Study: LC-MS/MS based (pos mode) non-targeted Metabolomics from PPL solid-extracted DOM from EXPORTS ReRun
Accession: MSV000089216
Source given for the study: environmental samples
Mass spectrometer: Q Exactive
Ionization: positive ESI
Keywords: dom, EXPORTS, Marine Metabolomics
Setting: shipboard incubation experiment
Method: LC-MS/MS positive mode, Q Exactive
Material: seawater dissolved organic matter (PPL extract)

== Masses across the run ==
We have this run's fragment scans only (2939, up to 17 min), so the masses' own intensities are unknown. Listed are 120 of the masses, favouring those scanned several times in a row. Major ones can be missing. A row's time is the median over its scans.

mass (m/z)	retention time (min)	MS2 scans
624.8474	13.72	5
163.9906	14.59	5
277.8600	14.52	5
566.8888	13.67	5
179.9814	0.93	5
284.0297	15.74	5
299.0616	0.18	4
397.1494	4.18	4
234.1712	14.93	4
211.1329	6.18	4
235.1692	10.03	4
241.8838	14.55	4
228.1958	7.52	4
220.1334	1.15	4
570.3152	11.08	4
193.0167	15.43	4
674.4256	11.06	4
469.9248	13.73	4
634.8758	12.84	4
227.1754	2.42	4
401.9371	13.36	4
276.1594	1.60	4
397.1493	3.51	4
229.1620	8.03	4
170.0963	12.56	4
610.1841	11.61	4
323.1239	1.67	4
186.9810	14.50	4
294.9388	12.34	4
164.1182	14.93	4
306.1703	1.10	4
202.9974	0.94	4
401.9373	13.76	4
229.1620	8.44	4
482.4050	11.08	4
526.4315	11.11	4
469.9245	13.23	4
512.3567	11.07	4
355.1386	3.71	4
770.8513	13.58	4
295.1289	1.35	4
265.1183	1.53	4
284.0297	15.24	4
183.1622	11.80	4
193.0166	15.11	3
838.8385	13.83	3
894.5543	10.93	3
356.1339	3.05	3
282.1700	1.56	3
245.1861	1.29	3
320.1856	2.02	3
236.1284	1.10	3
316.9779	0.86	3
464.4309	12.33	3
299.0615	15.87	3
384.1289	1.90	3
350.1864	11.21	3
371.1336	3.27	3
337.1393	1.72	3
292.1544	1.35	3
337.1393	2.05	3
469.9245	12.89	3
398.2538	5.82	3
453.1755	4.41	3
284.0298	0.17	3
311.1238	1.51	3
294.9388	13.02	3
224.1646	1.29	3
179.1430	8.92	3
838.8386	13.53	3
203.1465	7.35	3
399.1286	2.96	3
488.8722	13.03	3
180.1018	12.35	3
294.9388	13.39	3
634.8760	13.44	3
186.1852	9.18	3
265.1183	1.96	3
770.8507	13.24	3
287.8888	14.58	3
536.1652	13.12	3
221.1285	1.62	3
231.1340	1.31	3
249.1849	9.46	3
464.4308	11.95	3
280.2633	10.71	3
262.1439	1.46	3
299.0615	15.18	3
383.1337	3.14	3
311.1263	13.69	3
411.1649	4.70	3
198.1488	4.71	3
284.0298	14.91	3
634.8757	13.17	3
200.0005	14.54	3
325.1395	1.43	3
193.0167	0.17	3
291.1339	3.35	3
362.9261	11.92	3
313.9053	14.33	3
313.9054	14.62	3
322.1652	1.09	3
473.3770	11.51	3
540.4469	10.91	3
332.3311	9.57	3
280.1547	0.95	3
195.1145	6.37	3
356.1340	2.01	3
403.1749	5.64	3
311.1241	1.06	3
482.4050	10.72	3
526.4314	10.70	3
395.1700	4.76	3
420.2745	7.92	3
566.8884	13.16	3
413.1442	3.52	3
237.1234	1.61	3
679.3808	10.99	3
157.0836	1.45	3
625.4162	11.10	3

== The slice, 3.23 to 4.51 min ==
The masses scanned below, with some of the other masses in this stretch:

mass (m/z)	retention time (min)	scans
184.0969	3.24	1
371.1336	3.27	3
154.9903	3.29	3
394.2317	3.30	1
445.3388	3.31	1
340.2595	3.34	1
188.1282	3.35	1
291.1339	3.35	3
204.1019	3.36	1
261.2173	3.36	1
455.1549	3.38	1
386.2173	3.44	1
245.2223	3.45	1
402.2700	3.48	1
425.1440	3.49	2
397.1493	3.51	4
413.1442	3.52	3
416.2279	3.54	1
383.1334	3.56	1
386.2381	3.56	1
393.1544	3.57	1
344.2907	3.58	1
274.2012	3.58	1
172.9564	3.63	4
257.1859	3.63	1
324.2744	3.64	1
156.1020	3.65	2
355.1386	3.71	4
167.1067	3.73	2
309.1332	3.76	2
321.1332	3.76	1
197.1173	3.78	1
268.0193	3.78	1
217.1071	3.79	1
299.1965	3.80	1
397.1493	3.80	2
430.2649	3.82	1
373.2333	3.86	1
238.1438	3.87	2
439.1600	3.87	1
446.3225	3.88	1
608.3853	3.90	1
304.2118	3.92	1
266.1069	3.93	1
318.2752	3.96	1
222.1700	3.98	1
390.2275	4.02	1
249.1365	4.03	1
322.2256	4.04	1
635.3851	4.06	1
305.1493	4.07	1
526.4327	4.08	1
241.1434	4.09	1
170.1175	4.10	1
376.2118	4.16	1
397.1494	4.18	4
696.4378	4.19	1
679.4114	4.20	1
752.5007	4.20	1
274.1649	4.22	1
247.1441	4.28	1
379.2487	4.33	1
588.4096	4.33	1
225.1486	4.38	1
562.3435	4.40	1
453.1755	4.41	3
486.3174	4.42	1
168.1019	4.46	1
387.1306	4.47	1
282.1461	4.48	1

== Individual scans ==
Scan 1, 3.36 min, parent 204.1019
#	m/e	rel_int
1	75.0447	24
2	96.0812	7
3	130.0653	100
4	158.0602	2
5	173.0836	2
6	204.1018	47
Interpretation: The ion is C12H14NO2+.
Fragment ions: 75.0447 C3H7O2+; 96.0812 C6H10N+; 130.0653 C9H8N+; 204.1018 precursor

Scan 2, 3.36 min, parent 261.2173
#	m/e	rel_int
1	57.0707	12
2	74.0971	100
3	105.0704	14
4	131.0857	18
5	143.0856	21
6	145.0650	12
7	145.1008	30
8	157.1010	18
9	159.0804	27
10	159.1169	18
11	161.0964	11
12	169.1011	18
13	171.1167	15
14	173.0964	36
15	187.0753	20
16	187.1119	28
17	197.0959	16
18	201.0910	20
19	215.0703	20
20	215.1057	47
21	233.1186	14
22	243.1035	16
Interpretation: No confident formula. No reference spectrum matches.

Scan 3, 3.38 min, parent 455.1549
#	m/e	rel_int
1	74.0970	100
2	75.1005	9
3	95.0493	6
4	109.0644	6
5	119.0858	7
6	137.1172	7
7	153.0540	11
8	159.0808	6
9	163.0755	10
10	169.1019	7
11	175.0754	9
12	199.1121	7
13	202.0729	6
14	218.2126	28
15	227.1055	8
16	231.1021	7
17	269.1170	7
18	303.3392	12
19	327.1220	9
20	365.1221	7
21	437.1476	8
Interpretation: Low-mass fragments fit 169.1019 C13H13+, 119.0858 C9H11+, 95.0493 C6H7O+, 74.0970 C4H12N+. No confident formula. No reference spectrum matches.

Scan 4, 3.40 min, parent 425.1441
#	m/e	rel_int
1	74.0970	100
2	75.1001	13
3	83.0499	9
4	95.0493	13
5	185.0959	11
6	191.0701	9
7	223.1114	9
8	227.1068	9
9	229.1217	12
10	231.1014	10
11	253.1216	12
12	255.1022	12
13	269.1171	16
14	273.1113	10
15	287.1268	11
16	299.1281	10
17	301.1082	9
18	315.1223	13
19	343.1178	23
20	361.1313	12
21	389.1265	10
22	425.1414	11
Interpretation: Tentative composition C20H25O10+.

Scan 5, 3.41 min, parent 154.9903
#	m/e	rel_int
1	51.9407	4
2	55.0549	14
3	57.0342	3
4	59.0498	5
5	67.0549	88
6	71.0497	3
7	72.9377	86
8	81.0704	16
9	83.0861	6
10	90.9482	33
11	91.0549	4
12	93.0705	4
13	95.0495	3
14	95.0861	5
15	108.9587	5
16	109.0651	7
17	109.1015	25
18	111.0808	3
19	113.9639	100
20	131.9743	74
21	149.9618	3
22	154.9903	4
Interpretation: Probably not a sample metabolite as such: iron adduct ion, FeC4H7N2O+.

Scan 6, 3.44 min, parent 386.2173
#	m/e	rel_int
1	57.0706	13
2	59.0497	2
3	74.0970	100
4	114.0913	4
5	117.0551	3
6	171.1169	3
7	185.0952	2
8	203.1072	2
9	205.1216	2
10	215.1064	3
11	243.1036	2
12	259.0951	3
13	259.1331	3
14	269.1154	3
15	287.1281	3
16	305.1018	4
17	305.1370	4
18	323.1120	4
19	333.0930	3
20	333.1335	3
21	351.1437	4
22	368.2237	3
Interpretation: Tentative composition C19H32NO7+. This scan alone may not settle the call.
Fragment ions: 57.0706 C4H9+

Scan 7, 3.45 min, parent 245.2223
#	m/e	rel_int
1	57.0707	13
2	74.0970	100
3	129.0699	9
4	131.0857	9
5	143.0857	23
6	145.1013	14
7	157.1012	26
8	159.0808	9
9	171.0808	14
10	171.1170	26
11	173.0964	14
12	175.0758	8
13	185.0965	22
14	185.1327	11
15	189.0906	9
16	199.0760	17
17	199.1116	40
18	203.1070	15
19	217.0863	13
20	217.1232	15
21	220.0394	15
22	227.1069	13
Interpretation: Tentative composition C13H29N2O2+. This scan alone may not settle the call. Some main peaks are unassigned, so the spectrum may be mixed.

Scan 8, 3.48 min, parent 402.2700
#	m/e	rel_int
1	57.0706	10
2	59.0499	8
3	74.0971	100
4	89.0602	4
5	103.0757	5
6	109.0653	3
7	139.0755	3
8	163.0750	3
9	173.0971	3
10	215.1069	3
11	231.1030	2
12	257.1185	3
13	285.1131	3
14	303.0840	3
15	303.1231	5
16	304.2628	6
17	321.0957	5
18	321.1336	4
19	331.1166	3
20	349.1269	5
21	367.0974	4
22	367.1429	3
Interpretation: Tentative composition C17H40NO9+. Another ion of the same compound would help confirm this.
Fragment ions: 57.0706 C4H9+; 59.0499 C3H7O+; 103.0757 C5H11O2+

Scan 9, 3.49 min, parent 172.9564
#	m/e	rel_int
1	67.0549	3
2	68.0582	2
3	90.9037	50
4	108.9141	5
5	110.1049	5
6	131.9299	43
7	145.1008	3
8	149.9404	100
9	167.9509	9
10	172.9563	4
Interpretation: Reads as inorganic or metal-containing ion.

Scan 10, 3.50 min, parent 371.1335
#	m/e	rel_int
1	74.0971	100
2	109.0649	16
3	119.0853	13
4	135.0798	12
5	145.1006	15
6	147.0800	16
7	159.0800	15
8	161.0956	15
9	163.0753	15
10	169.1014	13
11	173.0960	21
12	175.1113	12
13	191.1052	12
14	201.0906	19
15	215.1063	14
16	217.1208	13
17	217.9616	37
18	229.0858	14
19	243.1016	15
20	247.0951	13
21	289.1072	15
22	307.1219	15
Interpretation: Ion C17H23O9+, likely [M+H]+ of C17H22O9; structure open.
Fragment ions: 109.0649 C7H9O+; 119.0853 C9H11+; 135.0798 C9H11O+; 145.1006 C11H13+; 147.0800 C10H11O+; 159.0800 C11H11O+; 161.0956 C11H13O+; 163.0753 C10H11O2+; 169.1014 C13H13+; 173.0960 C12H13O+; 175.1113 C12H15O+; 201.0906 C13H13O2+; 215.1063 C14H15O2+; 229.0858 C14H13O3+; 243.1016 C15H15O3+; 289.1072 C16H17O5+

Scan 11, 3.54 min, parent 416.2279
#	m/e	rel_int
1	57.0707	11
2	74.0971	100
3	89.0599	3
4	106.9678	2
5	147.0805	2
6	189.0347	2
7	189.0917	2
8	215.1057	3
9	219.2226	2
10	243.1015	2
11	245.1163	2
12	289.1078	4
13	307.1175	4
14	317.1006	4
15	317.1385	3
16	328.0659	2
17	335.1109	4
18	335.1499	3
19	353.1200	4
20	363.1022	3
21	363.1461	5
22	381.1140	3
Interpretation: Tentative composition C20H34NO8+. Another ion of the same compound would help confirm this.
Fragment ions: 57.0707 C4H9+; 74.0971 C4H12N+

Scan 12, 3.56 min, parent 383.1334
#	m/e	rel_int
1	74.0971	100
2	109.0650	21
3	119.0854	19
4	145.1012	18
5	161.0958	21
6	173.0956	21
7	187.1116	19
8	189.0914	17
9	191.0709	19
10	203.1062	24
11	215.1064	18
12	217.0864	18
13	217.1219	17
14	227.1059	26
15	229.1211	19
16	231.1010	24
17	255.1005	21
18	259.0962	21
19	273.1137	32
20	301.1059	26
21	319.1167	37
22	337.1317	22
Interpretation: Ion C18H23O9+, likely [M+H]+ of C18H22O9; structure open.
Fragment ions: 109.0650 C7H9O+; 119.0854 C9H11+; 145.1012 C11H13+; 161.0958 C11H13O+; 173.0956 C12H13O+; 187.1116 C13H15O+; 189.0914 C12H13O2+; 191.0709 C11H11O3+; 203.1062 C13H15O2+; 215.1064 C14H15O2+; 217.0864 C13H13O3+; 217.1219 C14H17O2+; 259.0962 C15H15O4+; 273.1137 C16H17O4+

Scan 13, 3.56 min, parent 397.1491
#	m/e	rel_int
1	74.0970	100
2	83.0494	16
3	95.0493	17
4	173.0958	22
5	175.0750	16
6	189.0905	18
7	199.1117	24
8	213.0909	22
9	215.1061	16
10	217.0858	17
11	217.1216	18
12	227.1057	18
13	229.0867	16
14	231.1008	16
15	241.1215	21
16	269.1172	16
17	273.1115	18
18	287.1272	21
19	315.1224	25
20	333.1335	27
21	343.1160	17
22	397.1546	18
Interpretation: Ion C19H25O9+, likely [M+H]+ of C19H24O9; structure open.
Fragment ions: 83.0494 C5H7O+; 95.0493 C6H7O+; 173.0958 C12H13O+; 175.0750 C11H11O2+; 189.0905 C12H13O2+; 199.1117 C14H15O+; 213.0909 C14H13O2+; 215.1061 C14H15O2+; 217.0858 C13H13O3+; 229.0867 C14H13O3+; 269.1172 C17H17O3+; 315.1224 C18H19O5+; 333.1335 C18H21O6+; 397.1546 precursor

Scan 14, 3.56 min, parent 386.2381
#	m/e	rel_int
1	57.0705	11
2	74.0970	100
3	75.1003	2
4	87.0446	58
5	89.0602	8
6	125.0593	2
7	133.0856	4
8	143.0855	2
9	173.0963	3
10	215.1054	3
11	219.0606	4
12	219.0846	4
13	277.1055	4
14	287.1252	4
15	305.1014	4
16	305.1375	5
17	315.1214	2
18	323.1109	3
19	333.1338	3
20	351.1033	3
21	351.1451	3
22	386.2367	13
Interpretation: Low-mass fragments fit 89.0602 C4H9O2+, 87.0446 C4H7O2+, 74.0970 C4H12N+. Tentative formulas, best first: C16H36NO9+, score 0.42. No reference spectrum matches.

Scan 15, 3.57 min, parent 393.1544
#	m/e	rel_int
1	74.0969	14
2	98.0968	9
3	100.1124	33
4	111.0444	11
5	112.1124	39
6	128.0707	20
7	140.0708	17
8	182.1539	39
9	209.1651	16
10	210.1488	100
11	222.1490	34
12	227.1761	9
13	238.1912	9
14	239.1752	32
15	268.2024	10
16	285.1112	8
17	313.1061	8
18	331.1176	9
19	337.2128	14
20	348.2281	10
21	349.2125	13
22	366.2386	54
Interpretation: The ion is C20H25O8+. This scan alone may not settle the call. Some main peaks are unassigned, so the spectrum may be mixed.

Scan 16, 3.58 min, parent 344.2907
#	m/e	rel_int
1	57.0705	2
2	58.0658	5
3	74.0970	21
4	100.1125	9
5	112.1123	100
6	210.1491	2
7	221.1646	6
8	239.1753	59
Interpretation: Tentative composition C18H38N3O3+. Another ion of the same compound would help confirm this.
Fragment ions: 58.0658 C3H8N+; 74.0970 C4H12N+; 100.1125 C6H14N+; 112.1123 C7H14N+

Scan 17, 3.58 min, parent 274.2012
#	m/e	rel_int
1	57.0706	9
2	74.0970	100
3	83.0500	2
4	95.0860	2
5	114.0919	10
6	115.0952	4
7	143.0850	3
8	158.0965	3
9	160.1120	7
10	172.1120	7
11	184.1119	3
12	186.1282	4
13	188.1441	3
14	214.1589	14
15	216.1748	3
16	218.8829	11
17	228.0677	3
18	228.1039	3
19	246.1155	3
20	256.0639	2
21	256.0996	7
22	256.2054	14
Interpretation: The ion is C14H28NO4+. This scan alone may not settle the call.
Fragment ions: 57.0706 C4H9+; 74.0970 C4H12N+; 114.0919 C6H12NO+; 160.1120 C11H14N+; 172.1120 C12H14N+; 186.1282 C13H16N+

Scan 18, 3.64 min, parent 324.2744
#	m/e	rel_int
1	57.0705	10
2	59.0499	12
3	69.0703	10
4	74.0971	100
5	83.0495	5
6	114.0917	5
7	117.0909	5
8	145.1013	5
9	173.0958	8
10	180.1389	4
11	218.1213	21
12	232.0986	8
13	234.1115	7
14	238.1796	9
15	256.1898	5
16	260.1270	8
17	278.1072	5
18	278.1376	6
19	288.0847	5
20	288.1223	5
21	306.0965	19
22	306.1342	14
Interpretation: Tentative composition C16H38NO5+.
Fragment ions: 57.0705 C4H9+; 59.0499 C3H7O+; 69.0703 C5H9+; 83.0495 C5H7O+; 117.0909 C6H13O2+; 145.1013 C11H13+

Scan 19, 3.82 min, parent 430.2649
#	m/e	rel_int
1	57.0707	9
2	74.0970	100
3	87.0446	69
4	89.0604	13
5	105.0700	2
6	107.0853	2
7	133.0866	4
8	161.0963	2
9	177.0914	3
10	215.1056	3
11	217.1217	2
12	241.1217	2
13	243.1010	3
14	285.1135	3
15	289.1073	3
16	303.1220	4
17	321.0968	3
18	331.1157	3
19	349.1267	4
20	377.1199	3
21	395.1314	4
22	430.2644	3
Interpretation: Tentative composition C18H40NO10+.
Fragment ions: 57.0707 C4H9+; 87.0446 C4H7O2+; 89.0604 C4H9O2+; 430.2644 precursor

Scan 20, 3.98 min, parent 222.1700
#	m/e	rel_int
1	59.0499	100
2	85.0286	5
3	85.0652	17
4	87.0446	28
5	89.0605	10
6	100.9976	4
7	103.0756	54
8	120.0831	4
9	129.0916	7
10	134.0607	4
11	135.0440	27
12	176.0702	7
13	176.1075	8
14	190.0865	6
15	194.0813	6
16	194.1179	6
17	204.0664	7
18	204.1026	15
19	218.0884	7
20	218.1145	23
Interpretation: Tentative composition C10H24NO4+.
Fragment ions: 59.0499 C3H7O+; 85.0286 C4H5O2+; 85.0652 C5H9O+; 87.0446 C4H7O2+; 89.0605 C4H9O2+; 103.0756 C5H11O2+; 129.0916 C7H13O2+

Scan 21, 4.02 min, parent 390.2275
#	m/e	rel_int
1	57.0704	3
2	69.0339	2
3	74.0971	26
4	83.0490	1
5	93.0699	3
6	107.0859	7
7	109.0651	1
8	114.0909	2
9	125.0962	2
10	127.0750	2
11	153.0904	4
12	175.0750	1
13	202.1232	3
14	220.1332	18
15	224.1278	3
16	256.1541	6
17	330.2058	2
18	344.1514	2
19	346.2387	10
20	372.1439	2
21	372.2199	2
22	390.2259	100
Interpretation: Neutral losses: CO2 to 346.2387. Low-mass fragments fit 125.0962 C8H13O+, 109.0651 C7H9O+, 107.0859 C8H11+, 93.0699 C7H9+, 83.0490 C5H7O+, 69.0339 C4H5O+, 57.0704 C4H9+. No confident formula. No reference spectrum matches.

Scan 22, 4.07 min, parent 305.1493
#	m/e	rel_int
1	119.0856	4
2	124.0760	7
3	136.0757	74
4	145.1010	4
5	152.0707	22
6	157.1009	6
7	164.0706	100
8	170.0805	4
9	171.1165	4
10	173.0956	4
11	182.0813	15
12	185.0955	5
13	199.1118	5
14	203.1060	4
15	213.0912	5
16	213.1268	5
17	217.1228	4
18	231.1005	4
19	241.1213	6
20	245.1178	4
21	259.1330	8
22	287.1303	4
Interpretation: The ion is C16H21N2O4+.
Fragment ions: 119.0856 C9H11+; 124.0760 C7H10NO+; 136.0757 C8H10NO+; 152.0707 C8H10NO2+; 157.1009 C12H13+; 164.0706 C9H10NO2+; 171.1165 C13H15+; 182.0813 C9H12NO3+; 185.0955 C13H13O+; 199.1118 C14H15O+; 213.0912 C14H13O2+; 217.1228 C14H17O2+

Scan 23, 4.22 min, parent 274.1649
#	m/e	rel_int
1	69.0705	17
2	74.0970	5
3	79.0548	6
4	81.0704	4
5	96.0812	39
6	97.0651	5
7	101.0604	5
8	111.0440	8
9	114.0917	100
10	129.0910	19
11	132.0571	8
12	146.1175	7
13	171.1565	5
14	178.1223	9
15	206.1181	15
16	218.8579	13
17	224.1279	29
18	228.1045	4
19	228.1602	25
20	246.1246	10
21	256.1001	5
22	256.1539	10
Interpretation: Tentatively 6-[(6-methoxy-6-oxohexyl)amino]-6-oxohexanoic acid, COC(=O)CCCCCNC(=O)CCCCC(=O)O (C13H23NO5, [M+H]+).
Fragment ions: 69.0705 C5H9+; 74.0970 C4H12N+; 79.0548 C6H7+; 81.0704 C6H9+; 96.0812 C6H10N+; 97.0651 C6H9O+; 101.0604 C5H9O2+; 111.0440 C6H7O2+; 114.0917 C6H12NO+; 129.0910 C7H13O2+; 146.1175 C7H16NO2+; 178.1223 C11H16NO+; 206.1181 C12H16NO2+; 224.1279 C12H18NO3+; 228.1602 C12H22NO3+; 256.1539 C13H22NO4+
Ranked candidates for C13H23NO5 [M+H]+: 6-[(6-methoxy-6-oxohexyl)amino]-6-oxohexanoic acid, COC(=O)CCCCCNC(=O)CCCCC(=O)O, p=64%; not listed, p=36%

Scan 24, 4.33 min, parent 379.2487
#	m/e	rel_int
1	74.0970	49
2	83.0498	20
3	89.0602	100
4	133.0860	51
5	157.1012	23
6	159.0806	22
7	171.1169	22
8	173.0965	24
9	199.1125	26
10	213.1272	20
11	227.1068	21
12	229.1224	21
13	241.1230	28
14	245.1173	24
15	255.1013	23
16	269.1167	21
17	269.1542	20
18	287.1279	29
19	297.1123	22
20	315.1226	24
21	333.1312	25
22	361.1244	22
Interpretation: Low-mass fragments fit 171.1169 C13H15+, 157.1012 C12H13+, 133.0860 C6H13O3+, 89.0602 C4H9O2+, 83.0498 C5H7O+, 74.0970 C4H12N+. Possible markers: 133.0860 (polyethylene glycol unit), 89.0602 (polyethylene glycol unit). No confident formula. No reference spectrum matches.

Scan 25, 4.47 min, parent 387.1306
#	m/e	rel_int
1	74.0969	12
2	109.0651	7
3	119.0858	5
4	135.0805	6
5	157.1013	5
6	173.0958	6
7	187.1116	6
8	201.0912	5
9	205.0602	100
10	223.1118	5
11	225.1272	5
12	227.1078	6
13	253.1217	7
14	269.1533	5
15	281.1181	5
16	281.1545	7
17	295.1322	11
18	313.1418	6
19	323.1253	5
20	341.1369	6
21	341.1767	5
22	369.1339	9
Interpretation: The ion is C12H30NaO8P2+. Another ion of the same compound would help confirm this.
Fragment ions: 109.0651 C7H9O+; 119.0858 C9H11+; 135.0805 C9H11O+; 157.1013 C12H13+; 173.0958 C12H13O+; 205.0602 C6H15NaO4P+

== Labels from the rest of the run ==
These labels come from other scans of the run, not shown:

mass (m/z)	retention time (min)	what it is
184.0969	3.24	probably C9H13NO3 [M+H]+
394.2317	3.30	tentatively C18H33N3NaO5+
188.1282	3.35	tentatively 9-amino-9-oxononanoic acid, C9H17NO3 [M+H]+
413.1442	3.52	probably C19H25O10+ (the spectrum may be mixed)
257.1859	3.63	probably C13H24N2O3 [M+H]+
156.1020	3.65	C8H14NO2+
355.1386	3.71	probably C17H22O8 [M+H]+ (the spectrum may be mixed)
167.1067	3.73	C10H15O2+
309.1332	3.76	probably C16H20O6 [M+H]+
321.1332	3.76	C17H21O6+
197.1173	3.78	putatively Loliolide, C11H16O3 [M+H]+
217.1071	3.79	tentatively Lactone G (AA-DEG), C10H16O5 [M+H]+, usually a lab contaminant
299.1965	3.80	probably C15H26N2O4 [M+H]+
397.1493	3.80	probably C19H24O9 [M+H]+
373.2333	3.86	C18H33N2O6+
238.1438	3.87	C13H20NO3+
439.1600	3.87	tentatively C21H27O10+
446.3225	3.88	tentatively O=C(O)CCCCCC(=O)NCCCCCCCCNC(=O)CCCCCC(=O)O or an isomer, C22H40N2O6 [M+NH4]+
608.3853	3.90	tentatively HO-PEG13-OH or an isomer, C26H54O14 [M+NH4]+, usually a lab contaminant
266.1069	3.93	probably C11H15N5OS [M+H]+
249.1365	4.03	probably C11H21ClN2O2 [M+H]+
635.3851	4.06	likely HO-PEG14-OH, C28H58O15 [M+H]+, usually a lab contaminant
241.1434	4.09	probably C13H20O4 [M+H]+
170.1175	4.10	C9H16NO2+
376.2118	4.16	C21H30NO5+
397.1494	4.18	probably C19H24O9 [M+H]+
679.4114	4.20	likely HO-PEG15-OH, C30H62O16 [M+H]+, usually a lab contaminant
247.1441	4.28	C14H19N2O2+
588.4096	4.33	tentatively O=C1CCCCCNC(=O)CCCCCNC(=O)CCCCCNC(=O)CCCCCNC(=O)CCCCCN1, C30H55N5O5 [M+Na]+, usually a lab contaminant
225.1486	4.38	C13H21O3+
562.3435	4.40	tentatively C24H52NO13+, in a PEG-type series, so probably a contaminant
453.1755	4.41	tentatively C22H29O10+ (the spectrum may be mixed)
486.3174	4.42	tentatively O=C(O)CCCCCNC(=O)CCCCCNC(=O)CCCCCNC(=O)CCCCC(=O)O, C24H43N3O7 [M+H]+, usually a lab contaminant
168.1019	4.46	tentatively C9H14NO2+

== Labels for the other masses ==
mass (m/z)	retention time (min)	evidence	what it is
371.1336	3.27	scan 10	probably C17H22O9 [M+H]+
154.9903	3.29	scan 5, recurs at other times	probably an iron adduct ion (perhaps background, or a peak's tail)
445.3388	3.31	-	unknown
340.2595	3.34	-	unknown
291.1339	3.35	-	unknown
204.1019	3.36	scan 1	C12H14NO2+
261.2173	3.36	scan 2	unknown
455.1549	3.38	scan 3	unknown
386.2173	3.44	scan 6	tentatively C19H32NO7+
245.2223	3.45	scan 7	tentatively C13H29N2O2+ (the spectrum may be mixed)
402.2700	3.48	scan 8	tentatively C17H40NO9+
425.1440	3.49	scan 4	tentatively C20H25O10+
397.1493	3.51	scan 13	probably C19H24O9 [M+H]+
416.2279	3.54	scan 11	tentatively C20H34NO8+
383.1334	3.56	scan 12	probably C18H22O9 [M+H]+
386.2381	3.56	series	probably a PEG-type polymer or detergent, in a series 44.026 Da apart in neutral mass
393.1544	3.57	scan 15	probably C20H25O8+ (the spectrum may be mixed)
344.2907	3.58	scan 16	tentatively C18H38N3O3+
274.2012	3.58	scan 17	probably C14H28NO4+
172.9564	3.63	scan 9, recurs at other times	probably an inorganic or metal-containing ion (perhaps background, or a peak's tail)
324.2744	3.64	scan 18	tentatively C16H38NO5+
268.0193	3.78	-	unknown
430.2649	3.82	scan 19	tentatively C18H40NO10+, in a PEG-type series, so probably a contaminant
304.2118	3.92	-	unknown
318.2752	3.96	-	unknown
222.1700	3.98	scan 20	tentatively C10H24NO4+
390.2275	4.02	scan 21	unknown
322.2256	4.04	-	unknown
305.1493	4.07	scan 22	C16H21N2O4+
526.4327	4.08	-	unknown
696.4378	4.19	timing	probably [M+NH4]+ of the molecule that gives 679.4114 (likely HO-PEG15-OH), usually a lab contaminant
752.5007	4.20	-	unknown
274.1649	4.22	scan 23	tentatively 6-[(6-methoxy-6-oxohexyl)amino]-6-oxohexanoic acid, C13H23NO5 [M+H]+, usually a lab contaminant
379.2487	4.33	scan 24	unknown
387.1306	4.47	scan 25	probably C12H30NaO8P2+
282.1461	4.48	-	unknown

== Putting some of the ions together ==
- At 4.20 min, 2 masses probably come from one molecule, likely HO-PEG15-OH (C30H62O16), usually a lab contaminant: 679.4114 [M+H]+ and 696.4378 [M+NH4]+.